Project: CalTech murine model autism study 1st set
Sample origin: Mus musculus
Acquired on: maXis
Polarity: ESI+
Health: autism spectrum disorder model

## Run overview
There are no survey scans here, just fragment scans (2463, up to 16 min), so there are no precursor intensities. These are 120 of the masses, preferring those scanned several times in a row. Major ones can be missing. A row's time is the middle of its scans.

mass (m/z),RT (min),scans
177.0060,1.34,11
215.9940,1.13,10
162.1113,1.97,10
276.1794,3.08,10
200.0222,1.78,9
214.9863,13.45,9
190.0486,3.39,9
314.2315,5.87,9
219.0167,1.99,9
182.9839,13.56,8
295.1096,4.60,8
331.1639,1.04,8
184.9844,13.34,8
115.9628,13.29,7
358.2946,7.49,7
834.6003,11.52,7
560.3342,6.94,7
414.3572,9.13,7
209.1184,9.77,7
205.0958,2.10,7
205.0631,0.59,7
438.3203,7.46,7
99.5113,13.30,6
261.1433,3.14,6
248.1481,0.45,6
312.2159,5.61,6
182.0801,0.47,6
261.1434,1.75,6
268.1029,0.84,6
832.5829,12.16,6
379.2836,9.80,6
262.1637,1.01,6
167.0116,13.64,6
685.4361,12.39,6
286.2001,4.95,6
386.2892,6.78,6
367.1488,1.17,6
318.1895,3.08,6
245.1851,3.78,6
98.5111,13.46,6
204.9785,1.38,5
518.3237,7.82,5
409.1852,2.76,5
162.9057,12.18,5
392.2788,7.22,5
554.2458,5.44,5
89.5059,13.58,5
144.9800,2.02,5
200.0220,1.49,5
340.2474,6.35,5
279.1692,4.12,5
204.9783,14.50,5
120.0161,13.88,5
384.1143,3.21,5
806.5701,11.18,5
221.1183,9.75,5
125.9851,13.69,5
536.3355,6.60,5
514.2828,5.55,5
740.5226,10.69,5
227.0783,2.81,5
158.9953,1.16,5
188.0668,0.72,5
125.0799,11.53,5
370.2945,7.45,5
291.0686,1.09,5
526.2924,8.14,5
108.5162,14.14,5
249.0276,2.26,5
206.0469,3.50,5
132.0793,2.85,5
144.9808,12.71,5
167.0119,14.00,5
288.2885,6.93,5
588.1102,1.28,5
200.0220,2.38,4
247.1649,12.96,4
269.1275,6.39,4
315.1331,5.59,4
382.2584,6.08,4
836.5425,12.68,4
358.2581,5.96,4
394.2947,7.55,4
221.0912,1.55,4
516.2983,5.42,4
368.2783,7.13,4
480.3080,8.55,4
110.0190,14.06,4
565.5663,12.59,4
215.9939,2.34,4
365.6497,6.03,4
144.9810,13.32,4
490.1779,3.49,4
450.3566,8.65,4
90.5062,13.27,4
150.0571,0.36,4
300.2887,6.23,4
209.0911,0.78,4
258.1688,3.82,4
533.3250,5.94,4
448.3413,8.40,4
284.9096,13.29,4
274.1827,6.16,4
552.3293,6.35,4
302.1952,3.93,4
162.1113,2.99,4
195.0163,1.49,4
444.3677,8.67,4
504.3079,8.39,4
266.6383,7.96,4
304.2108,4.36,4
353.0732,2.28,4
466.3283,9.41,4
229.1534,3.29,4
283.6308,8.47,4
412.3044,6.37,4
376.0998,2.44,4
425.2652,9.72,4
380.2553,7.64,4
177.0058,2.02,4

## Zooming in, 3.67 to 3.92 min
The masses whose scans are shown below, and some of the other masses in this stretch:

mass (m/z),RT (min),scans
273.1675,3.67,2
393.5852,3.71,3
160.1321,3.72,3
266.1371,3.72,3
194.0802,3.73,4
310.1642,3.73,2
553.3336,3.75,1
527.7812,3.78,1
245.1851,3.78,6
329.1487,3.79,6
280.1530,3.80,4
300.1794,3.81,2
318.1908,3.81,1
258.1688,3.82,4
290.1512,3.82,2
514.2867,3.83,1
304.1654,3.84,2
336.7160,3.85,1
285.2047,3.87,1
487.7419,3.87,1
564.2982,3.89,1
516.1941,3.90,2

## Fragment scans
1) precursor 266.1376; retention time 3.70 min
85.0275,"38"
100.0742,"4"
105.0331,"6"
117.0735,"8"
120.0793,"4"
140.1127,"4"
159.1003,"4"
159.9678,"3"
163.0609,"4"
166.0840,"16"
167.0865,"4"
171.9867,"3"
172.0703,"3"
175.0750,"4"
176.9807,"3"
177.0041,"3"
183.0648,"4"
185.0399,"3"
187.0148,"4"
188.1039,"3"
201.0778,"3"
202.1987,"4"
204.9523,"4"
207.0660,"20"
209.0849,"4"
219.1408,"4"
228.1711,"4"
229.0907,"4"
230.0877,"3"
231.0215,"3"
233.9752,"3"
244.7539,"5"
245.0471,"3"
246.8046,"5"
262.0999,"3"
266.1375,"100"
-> The ion is C14H20NO4+.
Peaks:
  m/z 85.0275 C4H5O2+
  m/z 100.0742 C5H10NO+
  m/z 105.0331 C7H5O+
  m/z 120.0793 C8H10N+
  m/z 159.1003 C8H15O3+
  m/z 166.0840 C9H12NO2+
  m/z 175.0750 C11H11O2+ (loss of C3H9NO2)
  m/z 183.0648 C9H11O4+ (loss of C5H9N)
  m/z 188.1039 C12H14NO+ (loss of C2H6O3)
  m/z 266.1375 precursor

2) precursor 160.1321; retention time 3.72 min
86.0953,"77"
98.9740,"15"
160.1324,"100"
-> The ion is C8H18NO2+.
Peaks:
  m/z 86.0953 C5H12N+ (loss of C3H6O2)
  m/z 160.1324 precursor

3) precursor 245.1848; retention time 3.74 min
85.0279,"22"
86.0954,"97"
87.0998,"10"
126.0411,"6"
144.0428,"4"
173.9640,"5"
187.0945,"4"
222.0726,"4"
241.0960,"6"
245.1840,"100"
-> Likely formula C12H24N2O3 ([M+H]+, ion C12H25N2O3+). Likely class: Carboxylic acids and derivatives.
Peaks:
  m/z 85.0279 C4H5O2+
  m/z 86.0954 C5H12N+
  m/z 245.1840 precursor
Ranked candidates for C12H24N2O3 [M+H]+:
  Leucylleucine, CC(C)CC(N)C(=O)NC(CC(C)C)C(=O)O 0.10
  H-Leu-Ile-OH, CCC(C)C(NC(=O)C(N)CC(C)C)C(=O)O 0.04
  other 0.86

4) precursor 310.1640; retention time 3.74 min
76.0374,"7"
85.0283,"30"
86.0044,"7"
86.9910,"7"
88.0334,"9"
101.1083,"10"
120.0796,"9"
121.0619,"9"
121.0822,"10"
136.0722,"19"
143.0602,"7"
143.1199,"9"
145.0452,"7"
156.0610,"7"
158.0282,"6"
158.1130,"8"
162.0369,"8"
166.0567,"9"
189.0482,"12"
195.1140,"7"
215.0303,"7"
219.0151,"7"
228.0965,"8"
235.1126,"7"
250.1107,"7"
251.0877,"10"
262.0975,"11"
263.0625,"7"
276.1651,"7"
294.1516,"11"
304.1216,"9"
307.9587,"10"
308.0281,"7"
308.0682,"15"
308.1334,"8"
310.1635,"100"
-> Best ion formula, uncertain: C16H24NO5+. This scan alone may not settle the call.

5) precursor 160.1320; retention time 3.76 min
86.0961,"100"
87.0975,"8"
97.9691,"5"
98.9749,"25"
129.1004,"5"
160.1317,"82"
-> The ion is C8H18NO2+.
Peaks:
  m/z 86.0961 C5H12N+ (loss of C3H6O2)
  m/z 160.1317 precursor

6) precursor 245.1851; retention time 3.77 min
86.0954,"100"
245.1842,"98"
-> [M+H]+ of C12H24N2O3; a weak lead is Leucylleucine, CC(C)CC(N)C(=O)NC(CC(C)C)C(=O)O or something close to it. Likely class: Carboxylic acids and derivatives. This scan alone may not settle the call.
Peaks:
  m/z 86.0954 C5H12N+
  m/z 245.1842 precursor
Ranked candidates for C12H24N2O3 [M+H]+:
  Leucylleucine, CC(C)CC(N)C(=O)NC(CC(C)C)C(=O)O 0.08
  H-Leu-Ile-OH, CCC(C)C(NC(=O)C(N)CC(C)C)C(=O)O 0.03
  other 0.89

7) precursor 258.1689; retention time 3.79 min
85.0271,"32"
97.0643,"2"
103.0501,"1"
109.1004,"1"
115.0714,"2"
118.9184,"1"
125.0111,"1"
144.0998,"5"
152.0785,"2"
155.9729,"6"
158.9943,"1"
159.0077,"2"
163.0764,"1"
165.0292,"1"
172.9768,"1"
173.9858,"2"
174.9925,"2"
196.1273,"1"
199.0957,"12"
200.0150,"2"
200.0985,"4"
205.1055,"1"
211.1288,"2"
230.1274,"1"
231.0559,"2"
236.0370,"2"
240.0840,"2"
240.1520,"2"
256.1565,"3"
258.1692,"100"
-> Level 3: CAR 6:1 | C13H23NO4 | [M+H]+.
Peaks:
  m/z 85.0271 C4H5O2+
  m/z 97.0643 C6H9O+
  m/z 109.1004 C8H13+
  m/z 144.0998 C7H14NO2+
  m/z 199.0957 C10H15O4+ (loss of C3H9N)
  m/z 258.1692 precursor

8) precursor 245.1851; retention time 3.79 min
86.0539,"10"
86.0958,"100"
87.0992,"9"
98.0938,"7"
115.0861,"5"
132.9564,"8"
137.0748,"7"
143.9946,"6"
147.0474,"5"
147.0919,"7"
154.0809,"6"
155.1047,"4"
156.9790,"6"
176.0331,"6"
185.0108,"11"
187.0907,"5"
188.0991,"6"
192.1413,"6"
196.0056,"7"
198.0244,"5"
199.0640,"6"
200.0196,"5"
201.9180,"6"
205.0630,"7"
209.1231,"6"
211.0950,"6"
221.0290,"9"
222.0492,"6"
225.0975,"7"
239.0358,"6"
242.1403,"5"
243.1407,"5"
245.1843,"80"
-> [M+H]+ of C12H24N2O3; a weak lead is Leucylleucine, CC(C)CC(N)C(=O)NC(CC(C)C)C(=O)O or something close to it. Likely class: Carboxylic acids and derivatives.
Peaks:
  m/z 86.0958 C5H12N+
  m/z 115.0861 C5H11N2O+
  m/z 147.0919 C9H11N2+
  m/z 155.1047 C9H15O2+ (loss of C3H10N2O)
  m/z 245.1843 precursor
Ranked candidates for C12H24N2O3 [M+H]+:
  Leucylleucine, CC(C)CC(N)C(=O)NC(CC(C)C)C(=O)O 0.11
  H-Leu-Ile-OH, CCC(C)C(NC(=O)C(N)CC(C)C)C(=O)O 0.04
  other 0.85

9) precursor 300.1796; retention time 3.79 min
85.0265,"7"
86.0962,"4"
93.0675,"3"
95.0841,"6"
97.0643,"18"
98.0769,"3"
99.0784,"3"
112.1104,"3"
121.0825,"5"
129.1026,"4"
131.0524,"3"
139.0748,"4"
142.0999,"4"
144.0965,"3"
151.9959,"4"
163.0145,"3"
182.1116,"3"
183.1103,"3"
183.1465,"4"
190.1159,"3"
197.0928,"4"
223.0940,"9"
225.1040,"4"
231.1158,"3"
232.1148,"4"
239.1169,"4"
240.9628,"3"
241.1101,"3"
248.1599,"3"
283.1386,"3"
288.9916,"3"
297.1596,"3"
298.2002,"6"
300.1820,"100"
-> Precursor loses C5H8 to 232.1148. Fragments with one fitting formula: 129.1026 C6H13N2O+, 112.1104 C7H14N+, 86.0962 C5H12N+. Formula candidates: C15H26NO5+ 0.38. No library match.

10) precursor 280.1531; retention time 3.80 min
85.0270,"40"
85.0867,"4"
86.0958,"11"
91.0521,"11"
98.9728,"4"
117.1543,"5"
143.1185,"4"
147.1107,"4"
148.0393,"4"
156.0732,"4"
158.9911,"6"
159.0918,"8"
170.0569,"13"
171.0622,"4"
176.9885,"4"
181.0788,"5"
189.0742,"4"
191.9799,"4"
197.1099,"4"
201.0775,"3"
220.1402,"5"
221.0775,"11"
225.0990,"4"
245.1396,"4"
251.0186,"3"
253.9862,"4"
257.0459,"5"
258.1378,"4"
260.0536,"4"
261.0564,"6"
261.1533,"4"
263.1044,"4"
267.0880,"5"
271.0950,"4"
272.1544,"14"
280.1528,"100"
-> Precursor loses C3H9N to 221.0775. Fragments with one fitting formula: 147.1107 C6H15N2O2+, 86.0958 C5H12N+. Formula: undetermined. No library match.

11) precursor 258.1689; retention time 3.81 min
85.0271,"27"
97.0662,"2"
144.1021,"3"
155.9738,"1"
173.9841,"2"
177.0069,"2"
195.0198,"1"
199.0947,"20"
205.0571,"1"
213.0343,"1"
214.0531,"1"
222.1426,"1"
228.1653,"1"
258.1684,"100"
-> acylcarnitine; CAR 6:1; C13H23NO4; [M+H]+. The chain is known only by its carbons and double bonds.
Peaks:
  m/z 85.0271 C4H5O2+
  m/z 144.1021 C7H14NO2+
  m/z 199.0947 C10H15O4+ (loss of C3H9N)
  m/z 258.1684 precursor

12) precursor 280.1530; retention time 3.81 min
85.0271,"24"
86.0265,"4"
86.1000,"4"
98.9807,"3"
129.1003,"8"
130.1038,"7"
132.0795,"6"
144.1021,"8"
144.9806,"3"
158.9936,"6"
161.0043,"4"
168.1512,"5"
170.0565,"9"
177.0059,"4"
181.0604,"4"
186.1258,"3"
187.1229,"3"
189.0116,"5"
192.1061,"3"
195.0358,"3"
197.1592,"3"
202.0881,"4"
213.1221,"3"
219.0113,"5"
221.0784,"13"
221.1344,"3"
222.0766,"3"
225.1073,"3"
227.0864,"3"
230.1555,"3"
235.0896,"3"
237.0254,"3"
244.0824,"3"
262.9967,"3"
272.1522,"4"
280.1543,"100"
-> Precursor loses C3H9N to 221.0784. Fragments with one fitting formula: 144.1021 C7H14NO2+. Formula candidates: C15H22NO4+ 0.27. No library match.

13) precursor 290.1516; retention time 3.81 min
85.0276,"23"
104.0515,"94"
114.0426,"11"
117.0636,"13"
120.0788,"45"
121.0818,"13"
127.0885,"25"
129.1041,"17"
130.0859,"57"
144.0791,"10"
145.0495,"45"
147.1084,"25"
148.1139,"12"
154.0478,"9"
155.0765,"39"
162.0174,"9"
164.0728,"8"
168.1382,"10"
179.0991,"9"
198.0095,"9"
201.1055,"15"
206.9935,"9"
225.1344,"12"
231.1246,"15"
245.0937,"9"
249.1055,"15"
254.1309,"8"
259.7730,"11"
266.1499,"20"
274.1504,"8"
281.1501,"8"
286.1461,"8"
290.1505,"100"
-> Precursor loses C2H7N to 245.0937. Fragments with one fitting formula: 168.1382 C10H18NO+, 117.0636 C4H9N2O2+. Formula candidates: C12H24N3O3S+ 0.16. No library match.

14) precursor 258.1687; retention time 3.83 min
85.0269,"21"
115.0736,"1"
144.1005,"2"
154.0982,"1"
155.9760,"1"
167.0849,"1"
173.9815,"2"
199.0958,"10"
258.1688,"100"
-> Fragments are those of a acylcarnitine. Mass fits CAR 6:1, C13H23NO4, as [M+H]+.
Peaks:
  m/z 85.0269 C4H5O2+
  m/z 115.0736 C6H11O2+
  m/z 144.1005 C7H14NO2+
  m/z 199.0958 C10H15O4+ (loss of C3H9N)
  m/z 258.1688 precursor

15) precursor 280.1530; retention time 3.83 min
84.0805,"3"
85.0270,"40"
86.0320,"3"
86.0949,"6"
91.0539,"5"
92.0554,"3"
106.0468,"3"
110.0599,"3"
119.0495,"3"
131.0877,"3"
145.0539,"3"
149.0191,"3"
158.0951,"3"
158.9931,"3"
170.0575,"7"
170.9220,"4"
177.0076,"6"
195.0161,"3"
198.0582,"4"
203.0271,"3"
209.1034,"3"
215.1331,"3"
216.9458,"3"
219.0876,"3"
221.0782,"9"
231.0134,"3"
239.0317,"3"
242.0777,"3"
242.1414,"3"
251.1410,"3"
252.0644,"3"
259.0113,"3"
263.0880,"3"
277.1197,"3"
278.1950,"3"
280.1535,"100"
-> Precursor loses C3H9N to 221.0782. Fragments with one fitting formula: 158.0951 C11H12N+, 91.0539 C7H7+, 86.0949 C5H12N+, 84.0805 C5H10N+. Formula candidates: C15H22NO4+ 0.40. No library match.

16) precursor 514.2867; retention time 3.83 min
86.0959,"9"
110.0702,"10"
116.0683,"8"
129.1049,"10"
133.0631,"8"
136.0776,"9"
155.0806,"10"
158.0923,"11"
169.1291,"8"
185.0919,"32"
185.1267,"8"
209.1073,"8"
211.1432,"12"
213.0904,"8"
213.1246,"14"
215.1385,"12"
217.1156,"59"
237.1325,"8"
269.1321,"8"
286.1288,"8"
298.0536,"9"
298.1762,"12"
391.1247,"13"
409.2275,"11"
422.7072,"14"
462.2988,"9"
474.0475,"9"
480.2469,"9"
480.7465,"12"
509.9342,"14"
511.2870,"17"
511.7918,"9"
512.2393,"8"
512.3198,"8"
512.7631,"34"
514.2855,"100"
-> Fragments with one fitting formula: 116.0683 C5H10NO2+, 86.0959 C5H12N+. Formula: undetermined. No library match.

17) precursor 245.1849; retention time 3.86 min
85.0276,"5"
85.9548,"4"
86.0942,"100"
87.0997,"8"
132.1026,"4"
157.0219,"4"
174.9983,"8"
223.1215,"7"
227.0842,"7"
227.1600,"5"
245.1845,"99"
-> Likely formula C12H24N2O3 ([M+H]+, ion C12H25N2O3+). Much of the strong signal is not assigned to this ion.

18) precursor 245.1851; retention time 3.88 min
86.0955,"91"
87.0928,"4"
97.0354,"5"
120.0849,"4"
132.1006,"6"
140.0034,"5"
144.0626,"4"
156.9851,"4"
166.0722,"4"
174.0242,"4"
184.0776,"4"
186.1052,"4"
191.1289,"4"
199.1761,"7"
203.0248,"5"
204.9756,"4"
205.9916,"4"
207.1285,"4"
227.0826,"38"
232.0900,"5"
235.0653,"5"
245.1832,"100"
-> Likely formula C12H24N2O3 ([M+H]+, ion C12H25N2O3+). Likely class: Carboxylic acids and derivatives.
Peaks:
  m/z 86.0955 C5H12N+
  m/z 132.1006 C6H14NO2+
  m/z 245.1832 precursor

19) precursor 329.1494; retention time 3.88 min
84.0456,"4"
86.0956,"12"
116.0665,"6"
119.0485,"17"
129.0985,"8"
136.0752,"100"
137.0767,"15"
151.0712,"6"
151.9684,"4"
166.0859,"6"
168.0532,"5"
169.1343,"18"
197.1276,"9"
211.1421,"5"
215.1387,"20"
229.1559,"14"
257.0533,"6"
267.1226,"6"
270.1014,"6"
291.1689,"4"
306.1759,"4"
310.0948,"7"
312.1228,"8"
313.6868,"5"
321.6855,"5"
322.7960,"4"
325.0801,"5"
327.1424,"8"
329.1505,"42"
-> Likely formula C18H20N2O4 ([M+H]+, ion C18H21N2O4+). Likely class: Carboxylic acids and derivatives.
Peaks:
  m/z 86.0956 C5H12N+
  m/z 119.0485 C8H7O+
  m/z 136.0752 C8H10NO+
  m/z 151.0712 C4H11N2O4+
  m/z 166.0859 C9H12NO2+
  m/z 197.1276 C10H17N2O2+
  m/z 229.1559 C16H21O+ (loss of C2N2O3)
  m/z 257.0533 C13H9N2O4+ (loss of C5H12)
  m/z 312.1228 C18H18NO4+ (loss of NH3)
  m/z 329.1505 precursor
Ranked candidates for C18H20N2O4 [M+H]+:
  Tyr-Phe, NC(Cc1ccc(O)cc1)C(=O)NC(Cc1ccccc1)C(=O)O 0.10
  other 0.90

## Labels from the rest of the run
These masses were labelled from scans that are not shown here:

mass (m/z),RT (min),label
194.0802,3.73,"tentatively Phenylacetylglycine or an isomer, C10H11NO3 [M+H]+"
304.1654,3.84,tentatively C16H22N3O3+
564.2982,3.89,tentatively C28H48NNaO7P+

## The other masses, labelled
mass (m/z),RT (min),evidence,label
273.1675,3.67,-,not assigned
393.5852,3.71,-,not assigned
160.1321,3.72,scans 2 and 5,C8H18NO2+
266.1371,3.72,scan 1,C14H20NO4+
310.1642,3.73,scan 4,tentatively C16H24NO5+
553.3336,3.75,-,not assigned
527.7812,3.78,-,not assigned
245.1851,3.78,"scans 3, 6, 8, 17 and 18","tentatively Leucylleucine or an isomer, C12H24N2O3 [M+H]+"
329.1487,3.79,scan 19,probably C18H20N2O4 [M+H]+
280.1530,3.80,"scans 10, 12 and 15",not assigned
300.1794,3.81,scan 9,not assigned
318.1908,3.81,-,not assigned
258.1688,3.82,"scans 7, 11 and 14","CAR 6:1, C13H23NO4 [M+H]+"
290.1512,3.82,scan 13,not assigned
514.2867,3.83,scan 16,not assigned
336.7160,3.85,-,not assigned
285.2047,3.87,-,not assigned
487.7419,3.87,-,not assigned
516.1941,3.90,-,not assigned